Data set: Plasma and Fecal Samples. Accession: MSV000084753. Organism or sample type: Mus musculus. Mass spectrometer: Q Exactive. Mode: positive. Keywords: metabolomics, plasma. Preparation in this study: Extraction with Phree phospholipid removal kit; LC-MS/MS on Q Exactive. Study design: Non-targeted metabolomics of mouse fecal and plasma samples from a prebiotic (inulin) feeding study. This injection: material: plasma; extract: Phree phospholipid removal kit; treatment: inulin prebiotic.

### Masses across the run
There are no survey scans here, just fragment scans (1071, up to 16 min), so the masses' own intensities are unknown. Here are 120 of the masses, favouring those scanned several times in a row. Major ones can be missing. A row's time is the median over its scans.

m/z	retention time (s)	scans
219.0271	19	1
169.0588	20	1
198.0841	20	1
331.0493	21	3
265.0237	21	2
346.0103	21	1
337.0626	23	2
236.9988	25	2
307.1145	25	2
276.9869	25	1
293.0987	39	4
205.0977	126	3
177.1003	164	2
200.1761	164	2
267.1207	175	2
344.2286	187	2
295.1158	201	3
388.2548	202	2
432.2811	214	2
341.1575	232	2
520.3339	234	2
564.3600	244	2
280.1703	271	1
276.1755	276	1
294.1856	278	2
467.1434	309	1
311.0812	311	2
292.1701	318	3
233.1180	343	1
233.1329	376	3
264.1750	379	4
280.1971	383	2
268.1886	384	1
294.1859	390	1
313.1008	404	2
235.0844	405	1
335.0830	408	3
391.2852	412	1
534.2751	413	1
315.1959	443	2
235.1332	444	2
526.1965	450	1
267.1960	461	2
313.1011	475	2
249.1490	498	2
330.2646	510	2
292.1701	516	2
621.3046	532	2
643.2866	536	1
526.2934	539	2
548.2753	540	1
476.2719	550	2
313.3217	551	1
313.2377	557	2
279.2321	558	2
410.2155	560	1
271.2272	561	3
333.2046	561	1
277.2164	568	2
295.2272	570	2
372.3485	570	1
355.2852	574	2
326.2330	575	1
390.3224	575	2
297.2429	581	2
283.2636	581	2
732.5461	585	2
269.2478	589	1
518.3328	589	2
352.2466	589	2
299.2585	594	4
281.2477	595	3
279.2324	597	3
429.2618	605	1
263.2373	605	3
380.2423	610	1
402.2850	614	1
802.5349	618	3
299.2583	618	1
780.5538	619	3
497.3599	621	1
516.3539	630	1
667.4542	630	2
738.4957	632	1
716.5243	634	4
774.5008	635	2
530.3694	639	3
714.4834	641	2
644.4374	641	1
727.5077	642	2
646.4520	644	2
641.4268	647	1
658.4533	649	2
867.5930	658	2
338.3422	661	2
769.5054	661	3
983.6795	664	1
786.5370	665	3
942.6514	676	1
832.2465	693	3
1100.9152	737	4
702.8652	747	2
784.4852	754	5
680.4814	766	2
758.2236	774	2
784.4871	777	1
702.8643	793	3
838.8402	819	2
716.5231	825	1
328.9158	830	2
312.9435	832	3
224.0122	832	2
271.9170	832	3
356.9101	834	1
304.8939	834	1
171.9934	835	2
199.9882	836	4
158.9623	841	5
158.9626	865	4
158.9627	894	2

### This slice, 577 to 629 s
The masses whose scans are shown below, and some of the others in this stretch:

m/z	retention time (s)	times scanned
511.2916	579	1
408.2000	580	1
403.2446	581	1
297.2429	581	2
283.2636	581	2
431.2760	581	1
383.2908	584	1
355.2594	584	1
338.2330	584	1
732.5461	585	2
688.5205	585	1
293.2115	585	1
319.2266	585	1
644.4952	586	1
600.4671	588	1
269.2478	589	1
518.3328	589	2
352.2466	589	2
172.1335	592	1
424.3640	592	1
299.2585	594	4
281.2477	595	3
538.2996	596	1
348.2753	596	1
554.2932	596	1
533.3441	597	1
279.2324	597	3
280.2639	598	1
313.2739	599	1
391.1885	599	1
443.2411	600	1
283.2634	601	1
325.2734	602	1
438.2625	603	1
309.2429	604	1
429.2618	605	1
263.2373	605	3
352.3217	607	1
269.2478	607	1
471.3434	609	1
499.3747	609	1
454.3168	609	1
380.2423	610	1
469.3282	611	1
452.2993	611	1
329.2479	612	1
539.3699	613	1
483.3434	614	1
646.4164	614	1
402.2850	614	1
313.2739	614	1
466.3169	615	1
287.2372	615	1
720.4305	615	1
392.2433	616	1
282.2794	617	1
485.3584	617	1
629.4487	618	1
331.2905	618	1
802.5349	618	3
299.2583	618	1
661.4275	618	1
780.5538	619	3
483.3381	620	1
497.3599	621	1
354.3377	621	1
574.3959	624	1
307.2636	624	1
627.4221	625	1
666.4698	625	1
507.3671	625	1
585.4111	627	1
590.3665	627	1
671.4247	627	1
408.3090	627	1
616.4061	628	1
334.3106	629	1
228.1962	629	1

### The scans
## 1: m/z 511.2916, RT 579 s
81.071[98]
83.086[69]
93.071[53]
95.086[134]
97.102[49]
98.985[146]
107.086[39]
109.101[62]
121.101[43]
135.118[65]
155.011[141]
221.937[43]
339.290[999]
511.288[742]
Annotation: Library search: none. No formula scored well. Low-mass fragments fit 135.118 C10H15+, 109.101 C8H13+, 95.086 C7H11+, 93.071 C7H9+, 83.086 C6H11+, 81.071 C6H9+.

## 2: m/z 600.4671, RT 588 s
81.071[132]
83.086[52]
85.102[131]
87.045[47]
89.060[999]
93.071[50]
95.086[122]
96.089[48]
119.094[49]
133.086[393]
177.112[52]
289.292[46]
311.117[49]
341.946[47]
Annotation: [M+NH4]+ of C30H62O10; probably Polidocanol, CCCCCCCCCCCCOCCOCCOCCOCCOCCOCCOCCOCCOCCO or a near isomer. Class: Organooxygen compounds.
Assigned peaks:
177.112 = C8H17O4+
133.086 = C6H13O3+
95.086 = C7H11+
93.071 = C7H9+
89.060 = C4H9O2+
87.045 = C4H7O2+
85.102 = C6H13+
83.086 = C6H11+
81.071 = C6H9+

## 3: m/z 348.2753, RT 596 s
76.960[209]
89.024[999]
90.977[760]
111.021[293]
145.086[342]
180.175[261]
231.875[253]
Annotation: Tentative composition C18H38NO5+.
Assigned peaks:
180.175 = C12H22N+
145.086 = C7H13O3+
89.024 = C3H5O3+

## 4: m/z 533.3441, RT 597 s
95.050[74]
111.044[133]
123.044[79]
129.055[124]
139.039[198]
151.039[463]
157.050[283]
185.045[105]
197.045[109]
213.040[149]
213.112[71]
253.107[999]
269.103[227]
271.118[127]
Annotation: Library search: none. No formula scored well. Low-mass fragments fit 129.055 C6H9O3+, 123.044 C7H7O2+, 111.044 C6H7O2+, 95.050 C6H7O+.

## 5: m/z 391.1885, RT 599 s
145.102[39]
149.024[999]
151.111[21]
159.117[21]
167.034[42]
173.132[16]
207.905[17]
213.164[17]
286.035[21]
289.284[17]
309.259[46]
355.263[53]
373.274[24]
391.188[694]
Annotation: C23H28NaO4+; most likely C23H28O4 as [M+Na]+. No structure assigned. This ion alone may not settle the call.
Assigned peaks:
391.188 = C23H28NaO4+ precursor
167.034 = C8H7O4+
149.024 = C8H5O3+

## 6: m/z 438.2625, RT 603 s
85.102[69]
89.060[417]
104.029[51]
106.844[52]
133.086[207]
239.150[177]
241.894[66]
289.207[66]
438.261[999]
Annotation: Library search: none. No formula scored well. Low-mass fragments fit 133.086 C6H13O3+, 89.060 C4H9O2+.

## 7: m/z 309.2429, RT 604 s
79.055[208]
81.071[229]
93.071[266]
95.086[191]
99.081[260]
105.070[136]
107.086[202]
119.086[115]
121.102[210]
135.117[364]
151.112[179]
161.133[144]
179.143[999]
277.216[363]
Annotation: Likely the lipid FA 18:3;O methyl ester (C19H32O3, [M+H]+).
Assigned peaks:
277.216 = C18H29O2+ loss of CH4O
179.143 = C12H19O+
161.133 = C12H17+
151.112 = C10H15O+
135.117 = C10H15+
121.102 = C9H13+
119.086 = C9H11+
107.086 = C8H11+
105.070 = C8H9+
99.081 = C6H11O+
95.086 = C7H11+
93.071 = C7H9+
81.071 = C6H9+
79.055 = C6H7+

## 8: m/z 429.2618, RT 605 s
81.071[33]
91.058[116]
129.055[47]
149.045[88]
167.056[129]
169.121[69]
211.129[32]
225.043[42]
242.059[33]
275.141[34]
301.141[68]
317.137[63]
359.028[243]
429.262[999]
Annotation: Likely siloxane background ion.

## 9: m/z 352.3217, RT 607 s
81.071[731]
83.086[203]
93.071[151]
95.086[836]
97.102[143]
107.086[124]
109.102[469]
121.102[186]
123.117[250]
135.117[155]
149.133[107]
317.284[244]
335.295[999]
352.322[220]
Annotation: Tentatively the lipid FA 22:3 (C22H38O2, [M+NH4]+).
Assigned peaks:
352.322 = C22H42NO2+ precursor
335.295 = C22H39O2+ loss of NH3
317.284 = C22H37O+ loss of H2O + NH3
149.133 = C11H17+
135.117 = C10H15+
123.117 = C9H15+
121.102 = C9H13+
109.102 = C8H13+
107.086 = C8H11+
97.102 = C7H13+
95.086 = C7H11+
93.071 = C7H9+
83.086 = C6H11+
81.071 = C6H9+

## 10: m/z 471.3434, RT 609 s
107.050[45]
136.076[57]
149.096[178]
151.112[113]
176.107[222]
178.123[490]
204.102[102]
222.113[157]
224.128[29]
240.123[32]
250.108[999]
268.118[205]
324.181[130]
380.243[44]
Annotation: Tentative composition C25H47N2O6+. This ion alone may not settle the call.
Assigned peaks:
250.108 = C13H16NO4+
222.113 = C12H16NO3+
204.102 = C12H14NO2+
178.123 = C11H16NO+
176.107 = C11H14NO+
151.112 = C10H15O+
149.096 = C10H13O+
136.076 = C8H10NO+
107.050 = C7H7O+

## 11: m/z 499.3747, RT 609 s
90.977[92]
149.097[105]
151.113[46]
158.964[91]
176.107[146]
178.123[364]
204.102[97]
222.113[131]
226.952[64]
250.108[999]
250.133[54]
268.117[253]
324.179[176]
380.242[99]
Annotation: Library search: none. Formula candidates: C27H51N2O6+, score 0.32. Low-mass fragments fit 149.097 C10H13O+.

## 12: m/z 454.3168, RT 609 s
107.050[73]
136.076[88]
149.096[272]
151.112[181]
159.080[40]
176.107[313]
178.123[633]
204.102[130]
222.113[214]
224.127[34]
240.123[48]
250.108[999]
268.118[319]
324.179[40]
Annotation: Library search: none. Formula candidates: C25H44NO6+, score 0.66. Assuming C25H44NO6+: peaks explained: 268.118 C13H18NO5+, 240.123 C12H18NO4+, 222.113 C12H16NO3+, 204.102 C12H14NO2+, 178.123 C11H16NO+, 176.107 C11H14NO+, 159.080 C11H11O+, 151.112 C10H15O+, 149.096 C10H13O+, 136.076 C8H10NO+, 107.050 C7H7O+.

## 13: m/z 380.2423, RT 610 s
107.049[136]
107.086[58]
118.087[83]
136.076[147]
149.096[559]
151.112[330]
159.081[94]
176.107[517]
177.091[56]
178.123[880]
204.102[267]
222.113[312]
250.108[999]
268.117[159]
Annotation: C21H34NO5+; most likely C21H33NO5 as [M+H]+. No structure assigned.
Assigned peaks:
250.108 = C13H16NO4+
222.113 = C12H16NO3+
204.102 = C12H14NO2+
178.123 = C11H16NO+
177.091 = C11H13O2+
176.107 = C11H14NO+
159.081 = C11H11O+
151.112 = C10H15O+
149.096 = C10H13O+
136.076 = C8H10NO+
118.087 = C5H12NO2+
107.086 = C8H11+
107.049 = C7H7O+

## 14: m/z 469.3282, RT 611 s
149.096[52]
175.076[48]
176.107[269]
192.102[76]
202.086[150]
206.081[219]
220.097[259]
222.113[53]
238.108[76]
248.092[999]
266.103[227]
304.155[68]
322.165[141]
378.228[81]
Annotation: C25H45N2O6+; most likely C25H41NO6 as [M+NH4]+. No structure assigned.
Assigned peaks:
248.092 = C13H14NO4+
238.108 = C12H16NO4+
222.113 = C12H16NO3+
220.097 = C12H14NO3+
206.081 = C11H12NO3+
202.086 = C12H12NO2+
192.102 = C11H14NO2+
176.107 = C11H14NO+
175.076 = C11H11O2+
149.096 = C10H13O+

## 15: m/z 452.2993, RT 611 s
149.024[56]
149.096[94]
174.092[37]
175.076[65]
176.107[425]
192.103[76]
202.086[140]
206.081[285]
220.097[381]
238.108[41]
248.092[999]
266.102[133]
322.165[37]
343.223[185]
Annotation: Tentative composition C25H42NO6+. This ion alone may not settle the call.
Assigned peaks:
266.102 = C13H16NO5+
248.092 = C13H14NO4+
238.108 = C12H16NO4+
220.097 = C12H14NO3+
206.081 = C11H12NO3+
202.086 = C12H12NO2+
192.103 = C11H14NO2+
176.107 = C11H14NO+
175.076 = C11H11O2+
149.096 = C10H13O+
149.024 = C8H5O3+

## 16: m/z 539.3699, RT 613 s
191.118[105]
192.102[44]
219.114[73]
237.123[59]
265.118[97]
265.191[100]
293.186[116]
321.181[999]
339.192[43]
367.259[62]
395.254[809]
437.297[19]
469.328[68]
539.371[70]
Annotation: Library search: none. Formula candidates: C29H51N2O7+, score 0.53. Assuming C29H51N2O7+: fragments: 469.328 C25H45N2O6+, 395.254 C21H35N2O5+, 367.259 C20H35N2O4+, 339.192 C17H27N2O5+, 321.181 C17H25N2O4+, 293.186 C16H25N2O3+, 265.118 C13H17N2O4+, 237.123 C12H17N2O3+, 219.114 C12H15N2O2+, 192.102 C11H14NO2+, 191.118 C11H15N2O+.

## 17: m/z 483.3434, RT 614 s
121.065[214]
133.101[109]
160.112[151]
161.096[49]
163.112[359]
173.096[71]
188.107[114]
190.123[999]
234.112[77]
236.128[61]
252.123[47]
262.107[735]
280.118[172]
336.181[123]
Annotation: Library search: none. Formula candidates: C26H47N2O6+, score 0.58. Assuming C26H47N2O6+: peaks explained: 262.107 C14H16NO4+, 252.123 C13H18NO4+, 236.128 C13H18NO3+, 234.112 C13H16NO3+, 190.123 C12H16NO+, 188.107 C12H14NO+, 173.096 C12H13O+, 163.112 C11H15O+, 161.096 C11H13O+, 160.112 C11H14N+, 133.101 C10H13+, 121.065 C8H9O+.

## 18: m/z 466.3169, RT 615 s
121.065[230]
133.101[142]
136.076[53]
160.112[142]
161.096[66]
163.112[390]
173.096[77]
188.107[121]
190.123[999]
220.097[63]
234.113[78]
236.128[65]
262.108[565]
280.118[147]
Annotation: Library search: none. Formula candidates: C26H44NO6+, score 0.80. Assuming C26H44NO6+: fragments: 280.118 C14H18NO5+, 236.128 C13H18NO3+, 234.113 C13H16NO3+, 220.097 C12H14NO3+, 190.123 C12H16NO+, 188.107 C12H14NO+, 173.096 C12H13O+, 163.112 C11H15O+, 161.096 C11H13O+, 160.112 C11H14N+, 136.076 C8H10NO+, 133.101 C10H13+, 121.065 C8H9O+.

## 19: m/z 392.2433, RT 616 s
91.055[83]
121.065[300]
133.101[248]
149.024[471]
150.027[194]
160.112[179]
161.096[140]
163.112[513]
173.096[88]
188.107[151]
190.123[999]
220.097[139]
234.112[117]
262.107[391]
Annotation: C22H34NO5+; most likely C22H33NO5 as [M+H]+. No structure assigned.
Assigned peaks:
262.107 = C14H16NO4+
234.112 = C13H16NO3+
220.097 = C12H14NO3+
190.123 = C12H16NO+
188.107 = C12H14NO+
173.096 = C12H13O+
163.112 = C11H15O+
161.096 = C11H13O+
160.112 = C11H14N+
149.024 = C8H5O3+
133.101 = C10H13+
121.065 = C8H9O+
91.055 = C7H7+

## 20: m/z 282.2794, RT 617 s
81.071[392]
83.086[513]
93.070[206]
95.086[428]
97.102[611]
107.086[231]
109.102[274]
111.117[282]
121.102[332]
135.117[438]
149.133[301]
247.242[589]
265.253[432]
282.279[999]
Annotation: Tentatively the lipid FA 18:1 amide (C18H35NO, [M+H]+).
Assigned peaks:
282.279 = C18H36NO+ precursor
265.253 = C18H33O+ loss of NH3
247.242 = C18H31+ loss of H2O + NH3
149.133 = C11H17+
135.117 = C10H15+
121.102 = C9H13+
111.117 = C8H15+
109.102 = C8H13+
107.086 = C8H11+
97.102 = C7H13+
95.086 = C7H11+
93.070 = C7H9+
83.086 = C6H11+
81.071 = C6H9+

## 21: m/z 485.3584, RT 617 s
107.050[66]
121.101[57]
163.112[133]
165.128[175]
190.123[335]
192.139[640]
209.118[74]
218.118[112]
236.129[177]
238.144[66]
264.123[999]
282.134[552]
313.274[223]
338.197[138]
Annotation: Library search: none. Formula candidates: C26H49N2O6+, score 0.15. Low-mass fragments fit 165.128 C11H17O+, 121.101 C9H13+, 107.050 C7H7O+.

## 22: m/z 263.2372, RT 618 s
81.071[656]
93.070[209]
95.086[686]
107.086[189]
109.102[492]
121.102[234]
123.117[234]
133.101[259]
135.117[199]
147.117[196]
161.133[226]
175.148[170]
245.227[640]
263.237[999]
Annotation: Composition C18H31O+; not identified further. Class: Fatty Acyls.
Assigned peaks:
263.237 = C18H31O+ precursor
245.227 = C18H29+ loss of H2O
175.148 = C13H19+ loss of C5H12O
161.133 = C12H17+
147.117 = C11H15+
135.117 = C10H15+
133.101 = C10H13+
123.117 = C9H15+
121.102 = C9H13+
109.102 = C8H13+
107.086 = C8H11+
95.086 = C7H11+
93.070 = C7H9+
81.071 = C6H9+

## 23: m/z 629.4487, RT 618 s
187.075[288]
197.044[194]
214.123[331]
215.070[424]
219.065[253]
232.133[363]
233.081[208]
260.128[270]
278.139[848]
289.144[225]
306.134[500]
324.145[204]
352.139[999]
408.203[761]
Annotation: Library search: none. No formula scored well.

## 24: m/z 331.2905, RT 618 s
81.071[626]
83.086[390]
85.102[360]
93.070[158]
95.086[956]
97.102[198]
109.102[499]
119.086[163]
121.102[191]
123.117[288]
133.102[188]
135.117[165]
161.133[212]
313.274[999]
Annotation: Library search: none. No formula scored well. Low-mass fragments fit 123.117 C9H15+, 121.102 C9H13+, 119.086 C9H11+, 109.102 C8H13+, 97.102 C7H13+, 95.086 C7H11+, 93.070 C7H9+, 85.102 C6H13+, 83.086 C6H11+, 81.071 C6H9+.

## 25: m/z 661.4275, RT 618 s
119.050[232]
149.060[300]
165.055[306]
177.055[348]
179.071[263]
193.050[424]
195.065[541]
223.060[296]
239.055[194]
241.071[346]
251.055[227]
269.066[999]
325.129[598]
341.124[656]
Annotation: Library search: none. No formula scored well.

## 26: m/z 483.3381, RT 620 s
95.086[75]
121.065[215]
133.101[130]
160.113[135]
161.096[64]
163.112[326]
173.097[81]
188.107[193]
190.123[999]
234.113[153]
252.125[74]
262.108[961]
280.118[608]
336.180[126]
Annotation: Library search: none. No formula scored well. Low-mass fragments fit 160.113 C11H14N+, 133.101 C10H13+, 121.065 C8H9O+, 95.086 C7H11+.

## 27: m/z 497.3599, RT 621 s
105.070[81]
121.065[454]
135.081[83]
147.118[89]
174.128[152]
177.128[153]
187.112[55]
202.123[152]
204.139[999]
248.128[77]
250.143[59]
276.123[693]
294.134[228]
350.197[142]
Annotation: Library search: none. Formula candidates: C27H49N2O6+, score 0.11. Low-mass fragments fit 174.128 C12H16N+, 147.118 C11H15+, 135.081 C9H11O+, 121.065 C8H9O+, 105.070 C8H9+.

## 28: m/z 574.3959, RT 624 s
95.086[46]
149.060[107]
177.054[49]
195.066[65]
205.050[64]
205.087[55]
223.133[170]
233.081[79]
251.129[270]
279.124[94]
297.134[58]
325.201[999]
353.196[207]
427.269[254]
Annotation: C30H56NO9+; most likely C30H52O9 as [M+NH4]+. No structure assigned. Class: Carboxylic acids and derivatives.
Assigned peaks:
325.201 = C18H29O5+
297.134 = C15H21O6+
279.124 = C15H19O5+
251.129 = C14H19O4+
233.081 = C13H13O4+
223.133 = C13H19O3+
205.087 = C12H13O3+
205.050 = C11H9O4+
195.066 = C10H11O4+
177.054 = C10H9O3+
149.060 = C9H9O2+
95.086 = C7H11+

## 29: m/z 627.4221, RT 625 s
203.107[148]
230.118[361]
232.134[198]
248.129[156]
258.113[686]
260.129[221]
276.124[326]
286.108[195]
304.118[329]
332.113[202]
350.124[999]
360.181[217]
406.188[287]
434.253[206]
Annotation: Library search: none. No formula scored well.

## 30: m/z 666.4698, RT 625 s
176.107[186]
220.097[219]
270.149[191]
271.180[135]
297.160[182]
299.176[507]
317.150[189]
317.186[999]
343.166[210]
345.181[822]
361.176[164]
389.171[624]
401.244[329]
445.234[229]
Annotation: Tentative composition C36H64N3O8+.
Assigned peaks:
401.244 = C20H35NO7+•
361.176 = C19H25N2O5+
345.181 = C19H25N2O4+
343.166 = C19H23N2O4+
317.150 = C17H21N2O4+
299.176 = C18H23N2O2+
297.160 = C18H21N2O2+
271.180 = C17H23N2O+
270.149 = C17H20NO2+
220.097 = C12H14NO3+
176.107 = C11H14NO+

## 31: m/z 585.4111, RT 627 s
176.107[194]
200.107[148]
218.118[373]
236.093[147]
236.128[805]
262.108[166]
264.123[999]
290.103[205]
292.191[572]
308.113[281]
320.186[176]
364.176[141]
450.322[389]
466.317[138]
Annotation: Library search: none. Formula candidates: C31H57N2O8+, score 0.44.

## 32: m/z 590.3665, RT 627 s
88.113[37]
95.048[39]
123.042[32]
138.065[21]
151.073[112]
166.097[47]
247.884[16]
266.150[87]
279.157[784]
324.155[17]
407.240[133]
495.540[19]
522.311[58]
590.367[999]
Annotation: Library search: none. Formula candidates: C31H53NNaO8+, score 0.15.

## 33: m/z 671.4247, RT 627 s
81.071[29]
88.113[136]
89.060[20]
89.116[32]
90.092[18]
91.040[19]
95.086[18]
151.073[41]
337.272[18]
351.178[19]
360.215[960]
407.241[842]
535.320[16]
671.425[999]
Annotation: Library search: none. Formula candidates: C36H60N2NaO8+, score 0.16. Low-mass fragments fit 88.113 C5H14N+.

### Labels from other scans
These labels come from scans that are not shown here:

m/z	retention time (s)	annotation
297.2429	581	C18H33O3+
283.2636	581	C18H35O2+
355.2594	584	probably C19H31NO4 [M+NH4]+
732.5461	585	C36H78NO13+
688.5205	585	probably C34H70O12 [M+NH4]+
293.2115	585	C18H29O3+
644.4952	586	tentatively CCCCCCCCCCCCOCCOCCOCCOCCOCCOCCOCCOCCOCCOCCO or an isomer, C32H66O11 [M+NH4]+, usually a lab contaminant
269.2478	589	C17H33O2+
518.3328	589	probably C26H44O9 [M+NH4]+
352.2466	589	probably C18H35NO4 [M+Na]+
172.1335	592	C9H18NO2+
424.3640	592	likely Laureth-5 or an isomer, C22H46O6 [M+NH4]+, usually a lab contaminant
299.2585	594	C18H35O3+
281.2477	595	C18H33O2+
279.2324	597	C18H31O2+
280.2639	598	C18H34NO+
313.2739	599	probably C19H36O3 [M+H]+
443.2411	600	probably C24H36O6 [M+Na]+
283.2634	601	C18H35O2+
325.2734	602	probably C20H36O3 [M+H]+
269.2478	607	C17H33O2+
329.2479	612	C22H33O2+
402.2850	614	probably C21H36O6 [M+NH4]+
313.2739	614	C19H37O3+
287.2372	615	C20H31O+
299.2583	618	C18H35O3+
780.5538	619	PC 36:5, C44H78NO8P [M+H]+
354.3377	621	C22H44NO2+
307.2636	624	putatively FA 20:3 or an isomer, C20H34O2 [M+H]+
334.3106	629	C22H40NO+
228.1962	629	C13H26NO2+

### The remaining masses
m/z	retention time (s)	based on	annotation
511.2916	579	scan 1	unknown
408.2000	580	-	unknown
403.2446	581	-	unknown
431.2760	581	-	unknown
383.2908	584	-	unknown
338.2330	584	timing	probably [M+H]+ of the molecule that gives 355.2594 (C19H31NO4)
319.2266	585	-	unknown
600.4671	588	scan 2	likely Polidocanol or an isomer, C30H62O10 [M+NH4]+, usually a lab contaminant
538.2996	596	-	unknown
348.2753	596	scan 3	tentatively C18H38NO5+
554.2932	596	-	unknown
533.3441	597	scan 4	unknown
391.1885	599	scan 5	probably C23H28O4 [M+Na]+
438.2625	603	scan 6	unknown
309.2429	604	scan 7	likely FA 18:3;O methyl ester, C19H32O3 [M+H]+
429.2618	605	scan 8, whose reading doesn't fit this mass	unknown
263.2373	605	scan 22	C18H31O+
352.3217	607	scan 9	tentatively FA 22:3, C22H38O2 [M+NH4]+
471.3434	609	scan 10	tentatively C25H47N2O6+
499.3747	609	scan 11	unknown
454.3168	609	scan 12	unknown
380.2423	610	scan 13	probably C21H33NO5 [M+H]+
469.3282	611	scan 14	probably C25H41NO6 [M+NH4]+
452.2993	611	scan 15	tentatively C25H42NO6+
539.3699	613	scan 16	unknown
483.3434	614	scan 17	unknown
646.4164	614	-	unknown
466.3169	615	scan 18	unknown
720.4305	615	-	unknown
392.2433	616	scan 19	probably C22H33NO5 [M+H]+
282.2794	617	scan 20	tentatively FA 18:1 amide, C18H35NO [M+H]+, usually a lab contaminant
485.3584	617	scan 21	unknown
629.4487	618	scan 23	unknown
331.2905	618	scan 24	unknown
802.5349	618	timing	probably [M+Na]+ of the molecule that gives 780.5538 (PC 36:5)
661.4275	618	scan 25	unknown
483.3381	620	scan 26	unknown
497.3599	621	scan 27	unknown
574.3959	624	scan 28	probably C30H52O9 [M+NH4]+
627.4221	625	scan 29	unknown
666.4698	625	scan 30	tentatively C36H64N3O8+
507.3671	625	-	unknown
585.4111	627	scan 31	unknown
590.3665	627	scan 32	unknown
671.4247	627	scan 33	unknown
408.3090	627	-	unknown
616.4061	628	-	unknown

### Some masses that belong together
- At 584 s, 2 masses probably come from one molecule, C19H31NO4: 355.2594 [M+NH4]+ and 338.2330 [M+H]+.
- At 619 s, 2 masses probably come from one molecule, PC 36:5 (C44H78NO8P): 780.5538 [M+H]+ and 802.5349 [M+Na]+.